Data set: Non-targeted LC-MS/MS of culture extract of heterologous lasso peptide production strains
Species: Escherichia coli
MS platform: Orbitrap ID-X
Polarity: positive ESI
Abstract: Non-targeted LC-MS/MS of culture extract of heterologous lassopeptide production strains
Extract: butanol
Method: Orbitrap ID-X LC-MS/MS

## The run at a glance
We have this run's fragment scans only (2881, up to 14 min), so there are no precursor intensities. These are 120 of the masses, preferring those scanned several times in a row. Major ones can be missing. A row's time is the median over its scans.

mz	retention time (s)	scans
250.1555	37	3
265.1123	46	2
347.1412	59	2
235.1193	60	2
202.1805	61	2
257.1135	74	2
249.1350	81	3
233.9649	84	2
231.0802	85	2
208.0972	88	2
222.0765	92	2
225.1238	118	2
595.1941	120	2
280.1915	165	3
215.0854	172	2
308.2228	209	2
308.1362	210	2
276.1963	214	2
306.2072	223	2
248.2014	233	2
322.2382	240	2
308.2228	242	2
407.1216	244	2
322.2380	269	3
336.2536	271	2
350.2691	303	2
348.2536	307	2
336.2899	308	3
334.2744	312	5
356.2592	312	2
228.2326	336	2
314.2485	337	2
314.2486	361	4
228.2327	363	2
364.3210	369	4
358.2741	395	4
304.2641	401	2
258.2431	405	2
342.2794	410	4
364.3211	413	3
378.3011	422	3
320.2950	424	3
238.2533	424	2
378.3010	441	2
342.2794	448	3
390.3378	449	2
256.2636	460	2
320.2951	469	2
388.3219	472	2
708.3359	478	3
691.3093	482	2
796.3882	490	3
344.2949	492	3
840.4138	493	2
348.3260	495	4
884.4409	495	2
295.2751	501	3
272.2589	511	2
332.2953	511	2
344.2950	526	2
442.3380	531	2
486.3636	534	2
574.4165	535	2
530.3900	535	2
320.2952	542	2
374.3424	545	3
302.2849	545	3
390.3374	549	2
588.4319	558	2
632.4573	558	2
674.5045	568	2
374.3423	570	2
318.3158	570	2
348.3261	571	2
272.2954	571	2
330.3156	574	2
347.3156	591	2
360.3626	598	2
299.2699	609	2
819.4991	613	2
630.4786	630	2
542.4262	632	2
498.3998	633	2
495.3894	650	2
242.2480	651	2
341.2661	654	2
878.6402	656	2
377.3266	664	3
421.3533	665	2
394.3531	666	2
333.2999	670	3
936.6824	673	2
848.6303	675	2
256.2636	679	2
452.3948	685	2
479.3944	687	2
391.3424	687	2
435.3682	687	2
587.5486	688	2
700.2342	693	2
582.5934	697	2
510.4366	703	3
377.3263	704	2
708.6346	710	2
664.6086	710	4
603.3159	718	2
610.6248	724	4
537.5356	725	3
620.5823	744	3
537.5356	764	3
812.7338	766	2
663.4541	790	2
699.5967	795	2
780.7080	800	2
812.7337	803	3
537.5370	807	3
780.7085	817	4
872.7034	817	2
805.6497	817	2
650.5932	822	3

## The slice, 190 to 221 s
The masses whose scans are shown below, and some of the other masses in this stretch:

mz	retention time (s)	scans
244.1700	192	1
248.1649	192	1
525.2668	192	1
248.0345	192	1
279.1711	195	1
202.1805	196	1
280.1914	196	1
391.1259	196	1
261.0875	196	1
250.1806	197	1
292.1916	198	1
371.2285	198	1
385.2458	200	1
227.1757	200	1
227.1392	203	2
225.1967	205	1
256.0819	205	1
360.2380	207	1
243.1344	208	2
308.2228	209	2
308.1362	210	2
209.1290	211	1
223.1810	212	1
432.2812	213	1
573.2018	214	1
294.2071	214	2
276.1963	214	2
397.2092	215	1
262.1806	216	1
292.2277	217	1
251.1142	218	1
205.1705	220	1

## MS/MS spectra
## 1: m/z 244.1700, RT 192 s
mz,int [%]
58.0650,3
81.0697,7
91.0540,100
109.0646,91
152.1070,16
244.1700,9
Ion formula C16H22NO+; adduct and structure open.
Annotated peaks: 81.0697 C6H9+; 91.0540 C7H7+; 109.0646 C7H9O+; 152.1070 C9H14NO+ (loss of C7H8); 244.1700 C16H22NO+ precursor

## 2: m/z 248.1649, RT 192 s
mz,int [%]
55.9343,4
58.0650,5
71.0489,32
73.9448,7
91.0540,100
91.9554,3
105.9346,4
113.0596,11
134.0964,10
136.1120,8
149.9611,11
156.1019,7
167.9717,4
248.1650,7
Ion formula C15H22NO2+; adduct and structure open.
Annotated peaks: 58.0650 C3H8N+; 71.0489 C4H7O+; 91.0540 C7H7+; 113.0596 C6H9O2+; 134.0964 C9H12N+; 136.1120 C9H14N+; 156.1019 C8H14NO2+ (loss of C7H8); 248.1650 C15H22NO2+ precursor

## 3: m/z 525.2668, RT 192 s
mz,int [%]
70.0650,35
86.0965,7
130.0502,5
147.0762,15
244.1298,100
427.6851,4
C23H37N6O8+; most likely C23H36N6O8 as [M+H]+. No structure assigned.
Candidates for C23H36N6O8 [M+H]+, with the chance of each: CC(C)CC(NC(=O)CNC(=O)C1CCC(=O)N1)C(=O)N1CCCC1C(=O)NC(CCC(N)=O)C(=O)O (in silico) (9%); CCC(C)C(NC(=O)CNC(=O)C1CCC(=O)N1)C(=O)N1CCCC1C(=O)NC(CCC(N)=O)C(=O)O (in silico) (4%); something else (87%)
Annotated peaks: 70.0650 C4H8N+; 86.0965 C5H12N+; 130.0502 C5H8NO3+; 147.0762 C5H11N2O3+; 244.1298 C10H18N3O4+

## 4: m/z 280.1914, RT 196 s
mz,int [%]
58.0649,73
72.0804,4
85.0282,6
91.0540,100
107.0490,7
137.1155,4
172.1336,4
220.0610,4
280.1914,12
Tentative composition C16H26NO3+.
Annotated peaks: 58.0649 C3H8N+; 85.0282 C4H5O2+; 91.0540 C7H7+; 107.0490 C7H7O+; 280.1914 C16H26NO3+ precursor

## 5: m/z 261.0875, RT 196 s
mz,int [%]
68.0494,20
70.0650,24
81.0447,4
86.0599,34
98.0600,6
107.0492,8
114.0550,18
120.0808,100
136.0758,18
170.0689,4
C13H13N2O4+; most likely C13H12N2O4 as [M+H]+. No structure assigned.
Annotated peaks: 68.0494 C4H6N+; 70.0650 C4H8N+; 86.0599 C4H8NO+; 98.0600 C5H8NO+; 107.0492 C7H7O+; 114.0550 C5H8NO2+; 120.0808 C8H10N+; 136.0758 C8H10NO+

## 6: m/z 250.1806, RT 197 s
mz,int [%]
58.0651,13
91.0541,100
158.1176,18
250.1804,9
C15H24NO2+; most likely C15H24NO2 as [M]+. No structure assigned.
Candidates for C15H24NO2 [M]+, with the chance of each: C[N+](C)(CCCCCC(=O)O)Cc1ccccc1 (in silico) (23%); something else (77%)
Annotated peaks: 58.0651 C3H8N+; 91.0541 C7H7+; 158.1176 C8H16NO2+ (loss of C7H8); 250.1804 C15H24NO2+ precursor

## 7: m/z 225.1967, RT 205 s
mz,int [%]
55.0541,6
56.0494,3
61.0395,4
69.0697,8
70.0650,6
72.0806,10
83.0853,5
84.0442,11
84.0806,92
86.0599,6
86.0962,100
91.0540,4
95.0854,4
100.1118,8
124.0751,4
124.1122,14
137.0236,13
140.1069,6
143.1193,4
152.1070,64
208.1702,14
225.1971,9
C13H25N2O+; most likely C13H24N2O as [M+H]+. No structure assigned.
Annotated peaks: 55.0541 C4H7+; 69.0697 C5H9+; 70.0650 C4H8N+; 72.0806 C4H10N+; 83.0853 C6H11+; 84.0442 C4H6NO+; 84.0806 C5H10N+; 86.0599 C4H8NO+; 86.0962 C5H12N+; 91.0540 C7H7+; 100.1118 C6H14N+; 124.0751 C7H10NO+; 124.1122 C8H14N+; 140.1069 C8H14NO+ (loss of C5H11N); 152.1070 C9H14NO+ (loss of C4H11N); 208.1702 C13H22NO+ (loss of NH3); 225.1971 C13H25N2O+ precursor

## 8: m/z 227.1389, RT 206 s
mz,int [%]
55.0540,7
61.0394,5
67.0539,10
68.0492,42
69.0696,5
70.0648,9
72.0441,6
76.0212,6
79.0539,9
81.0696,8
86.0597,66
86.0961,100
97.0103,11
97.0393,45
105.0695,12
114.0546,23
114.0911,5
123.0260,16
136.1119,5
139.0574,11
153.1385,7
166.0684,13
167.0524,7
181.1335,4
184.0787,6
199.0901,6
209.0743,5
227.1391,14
C11H19N2O3+; most likely C11H18N2O3 as [M+H]+. No structure assigned.
Candidates for C11H18N2O3 [M+H]+, with the chance of each: CC(C)CC1NC(=O)C2C(O)CCN2C1=O (12%); cyclo(L-Leu-L-4-Hyp), CC(C)CC1NC(=O)C2CC(O)CN2C1=O (5%); something else (83%)
Annotated peaks: 55.0540 C4H7+; 67.0539 C5H7+; 68.0492 C4H6N+; 69.0696 C5H9+; 70.0648 C4H8N+; 72.0441 C3H6NO+; 79.0539 C6H7+; 81.0696 C6H9+; 86.0597 C4H8NO+; 86.0961 C5H12N+; 97.0393 C4H5N2O+; 105.0695 C8H9+; 114.0546 C5H8NO2+; 114.0911 C6H12NO+; 136.1119 C9H14N+ (loss of C2H5NO3); 153.1385 C9H17N2+ (loss of C2H2O3); 181.1335 C10H17N2O+ (loss of CH2O2); 227.1391 C11H19N2O3+ precursor

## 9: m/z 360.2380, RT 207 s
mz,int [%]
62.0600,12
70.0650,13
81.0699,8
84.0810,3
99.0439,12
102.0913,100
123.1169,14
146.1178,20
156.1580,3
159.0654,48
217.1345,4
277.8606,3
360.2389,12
C18H34NO6+; most likely C18H33NO6 as [M+H]+. No structure assigned.
Candidates for C18H33NO6 [M+H]+, with the chance of each: COC(=O)CCC(=O)OC1CC(C)(C)N(OCC(C)(C)O)C(C)(C)C1 (4%); CC(C)(O)CON1C(C)(C)CC(OC(=O)CCCC(=O)O)CC1(C)C (3%); CC1(C)CC(O)CC(C)(C)N1CCOCCOC(=O)CCCC(=O)O (in silico) (3%); something else (90%)
Annotated peaks: 62.0600 C2H8NO+; 70.0650 C4H8N+; 81.0699 C6H9+; 99.0439 C5H7O2+; 102.0913 C5H12NO+; 123.1169 C9H15+; 146.1178 C7H16NO2+; 159.0654 C7H11O4+; 360.2389 C18H34NO6+ precursor

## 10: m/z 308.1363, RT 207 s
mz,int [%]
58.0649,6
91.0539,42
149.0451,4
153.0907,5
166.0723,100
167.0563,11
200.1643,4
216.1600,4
C13H18N5O4+; most likely C13H17N5O4 as [M+H]+. No structure assigned.
Annotated peaks: 58.0649 C3H8N+; 91.0539 C7H7+; 153.0907 C9H13O2+; 166.0723 C6H8N5O+; 167.0563 C6H7N4O2+

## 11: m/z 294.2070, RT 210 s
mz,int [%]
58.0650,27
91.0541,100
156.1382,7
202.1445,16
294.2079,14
Tentative composition C17H28NO3+.
Annotated peaks: 58.0650 C3H8N+; 91.0541 C7H7+; 156.1382 C9H18NO+; 202.1445 C10H20NO3+ (loss of C7H8); 294.2079 C17H28NO3+ precursor

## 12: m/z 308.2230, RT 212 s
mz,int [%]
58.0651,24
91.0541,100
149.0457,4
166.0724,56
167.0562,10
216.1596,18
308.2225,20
Tentative composition C18H30NO3+.
Annotated peaks: 58.0651 C3H8N+; 91.0541 C7H7+; 216.1596 C11H22NO3+ (loss of C7H8); 308.2225 C18H30NO3+ precursor

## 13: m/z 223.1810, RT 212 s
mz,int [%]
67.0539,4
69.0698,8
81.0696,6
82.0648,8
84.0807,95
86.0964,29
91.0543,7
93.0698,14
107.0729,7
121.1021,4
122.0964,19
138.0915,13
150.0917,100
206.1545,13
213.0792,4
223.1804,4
C13H23N2O+; most likely C13H22N2O as [M+H]+. No structure assigned.
Annotated peaks: 69.0698 C5H9+; 81.0696 C6H9+; 82.0648 C5H8N+; 84.0807 C5H10N+; 86.0964 C5H12N+; 91.0543 C7H7+; 93.0698 C7H9+; 122.0964 C8H12N+; 138.0915 C8H12NO+ (loss of C5H11N); 150.0917 C9H12NO+ (loss of C4H11N); 206.1545 C13H20NO+ (loss of NH3); 223.1804 C13H23N2O+ precursor

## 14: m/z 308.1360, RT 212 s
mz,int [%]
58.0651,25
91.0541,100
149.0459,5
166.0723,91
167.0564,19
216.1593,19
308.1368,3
C13H18N5O4+; most likely C13H17N5O4 as [M+H]+. No structure assigned.
Annotated peaks: 58.0651 C3H8N+; 91.0541 C7H7+; 149.0459 C6H5N4O+; 166.0723 C6H8N5O+; 167.0564 C6H7N4O2+; 308.1368 C13H18N5O4+ precursor

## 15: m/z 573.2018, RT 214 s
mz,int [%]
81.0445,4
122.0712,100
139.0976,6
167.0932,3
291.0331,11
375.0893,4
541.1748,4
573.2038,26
Fragments with one fitting formula: 139.0976 C6H11N4+, 122.0712 C6H8N3+.

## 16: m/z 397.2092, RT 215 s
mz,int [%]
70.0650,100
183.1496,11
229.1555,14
C18H29N4O6+; most likely C18H28N4O6 as [M+H]+. No structure assigned.
Candidates for C18H28N4O6 [M+H]+, with the chance of each: CCC(C)C(NC(=O)C1CCCN1C(=O)CNC(=O)C1CCC(=O)N1)C(=O)O (in silico) (11%); CC(C)CC(NC(=O)C1CCCN1C(=O)CNC(=O)C1CCC(=O)N1)C(=O)O (in silico) (3%); something else (86%)
Annotated peaks: 70.0650 C4H8N+; 183.1496 C10H19N2O+

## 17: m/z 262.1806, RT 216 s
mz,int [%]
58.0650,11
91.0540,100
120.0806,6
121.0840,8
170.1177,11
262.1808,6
Ion formula C16H24NO2+; adduct and structure open.
Annotated peaks: 58.0650 C3H8N+; 91.0540 C7H7+; 120.0806 C8H10N+; 170.1177 C9H16NO2+ (loss of C7H8); 262.1808 C16H24NO2+ precursor

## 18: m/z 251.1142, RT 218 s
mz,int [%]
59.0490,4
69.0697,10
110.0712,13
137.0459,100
C11H15N4O3+; most likely C11H14N4O3 as [M+H]+. No structure assigned.
Annotated peaks: 69.0697 C5H9+; 110.0712 C5H8N3+; 137.0459 C5H5N4O+

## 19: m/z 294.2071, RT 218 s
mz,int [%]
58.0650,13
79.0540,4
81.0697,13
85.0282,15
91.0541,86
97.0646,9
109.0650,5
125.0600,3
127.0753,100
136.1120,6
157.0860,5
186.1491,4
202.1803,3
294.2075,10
Ion formula C17H28NO3+; adduct and structure open.
Annotated peaks: 58.0650 C3H8N+; 81.0697 C6H9+; 85.0282 C4H5O2+; 91.0541 C7H7+; 97.0646 C6H9O+; 109.0650 C7H9O+; 127.0753 C7H11O2+; 136.1120 C9H14N+; 157.0860 C8H13O3+; 186.1491 C10H20NO2+; 294.2075 C17H28NO3+ precursor

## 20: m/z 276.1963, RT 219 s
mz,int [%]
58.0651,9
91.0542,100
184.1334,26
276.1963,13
Ion formula C17H26NO2+; adduct and structure open. Likely class: Benzene and substituted derivatives.
Annotated peaks: 58.0651 C3H8N+; 91.0542 C7H7+; 184.1334 C10H18NO2+ (loss of C7H8); 276.1963 C17H26NO2+ precursor

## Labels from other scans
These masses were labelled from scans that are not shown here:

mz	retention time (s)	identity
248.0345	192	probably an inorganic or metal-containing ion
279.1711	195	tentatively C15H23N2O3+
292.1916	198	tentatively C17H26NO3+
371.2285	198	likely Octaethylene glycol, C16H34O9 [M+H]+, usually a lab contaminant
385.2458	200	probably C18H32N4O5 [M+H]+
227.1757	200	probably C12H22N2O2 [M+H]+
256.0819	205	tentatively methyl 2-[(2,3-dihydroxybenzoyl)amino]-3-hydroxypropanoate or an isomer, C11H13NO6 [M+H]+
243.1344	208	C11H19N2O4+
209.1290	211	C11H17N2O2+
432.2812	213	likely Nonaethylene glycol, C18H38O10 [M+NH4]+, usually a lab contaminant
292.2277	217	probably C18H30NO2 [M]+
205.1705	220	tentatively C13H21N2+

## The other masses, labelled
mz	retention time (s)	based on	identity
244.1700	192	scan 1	C16H22NO+
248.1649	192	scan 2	C15H22NO2+
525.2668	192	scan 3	probably C23H36N6O8 [M+H]+
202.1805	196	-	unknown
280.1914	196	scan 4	tentatively C16H26NO3+
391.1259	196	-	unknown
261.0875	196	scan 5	probably C13H12N2O4 [M+H]+
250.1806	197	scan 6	probably C15H24NO2 [M]+
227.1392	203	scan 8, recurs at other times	probably C11H18N2O3 [M+H]+ (perhaps background, or a peak's tail)
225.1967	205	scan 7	probably C13H24N2O [M+H]+
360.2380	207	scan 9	probably C18H33NO6 [M+H]+
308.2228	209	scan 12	tentatively C18H30NO3+
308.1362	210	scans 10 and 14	probably C13H17N5O4 [M+H]+
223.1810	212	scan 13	probably C13H22N2O [M+H]+
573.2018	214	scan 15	unknown
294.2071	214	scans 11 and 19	tentatively C17H28NO3+
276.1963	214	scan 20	C17H26NO2+
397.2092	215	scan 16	probably C18H28N4O6 [M+H]+
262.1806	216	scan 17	C16H24NO2+
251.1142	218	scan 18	probably C11H14N4O3 [M+H]+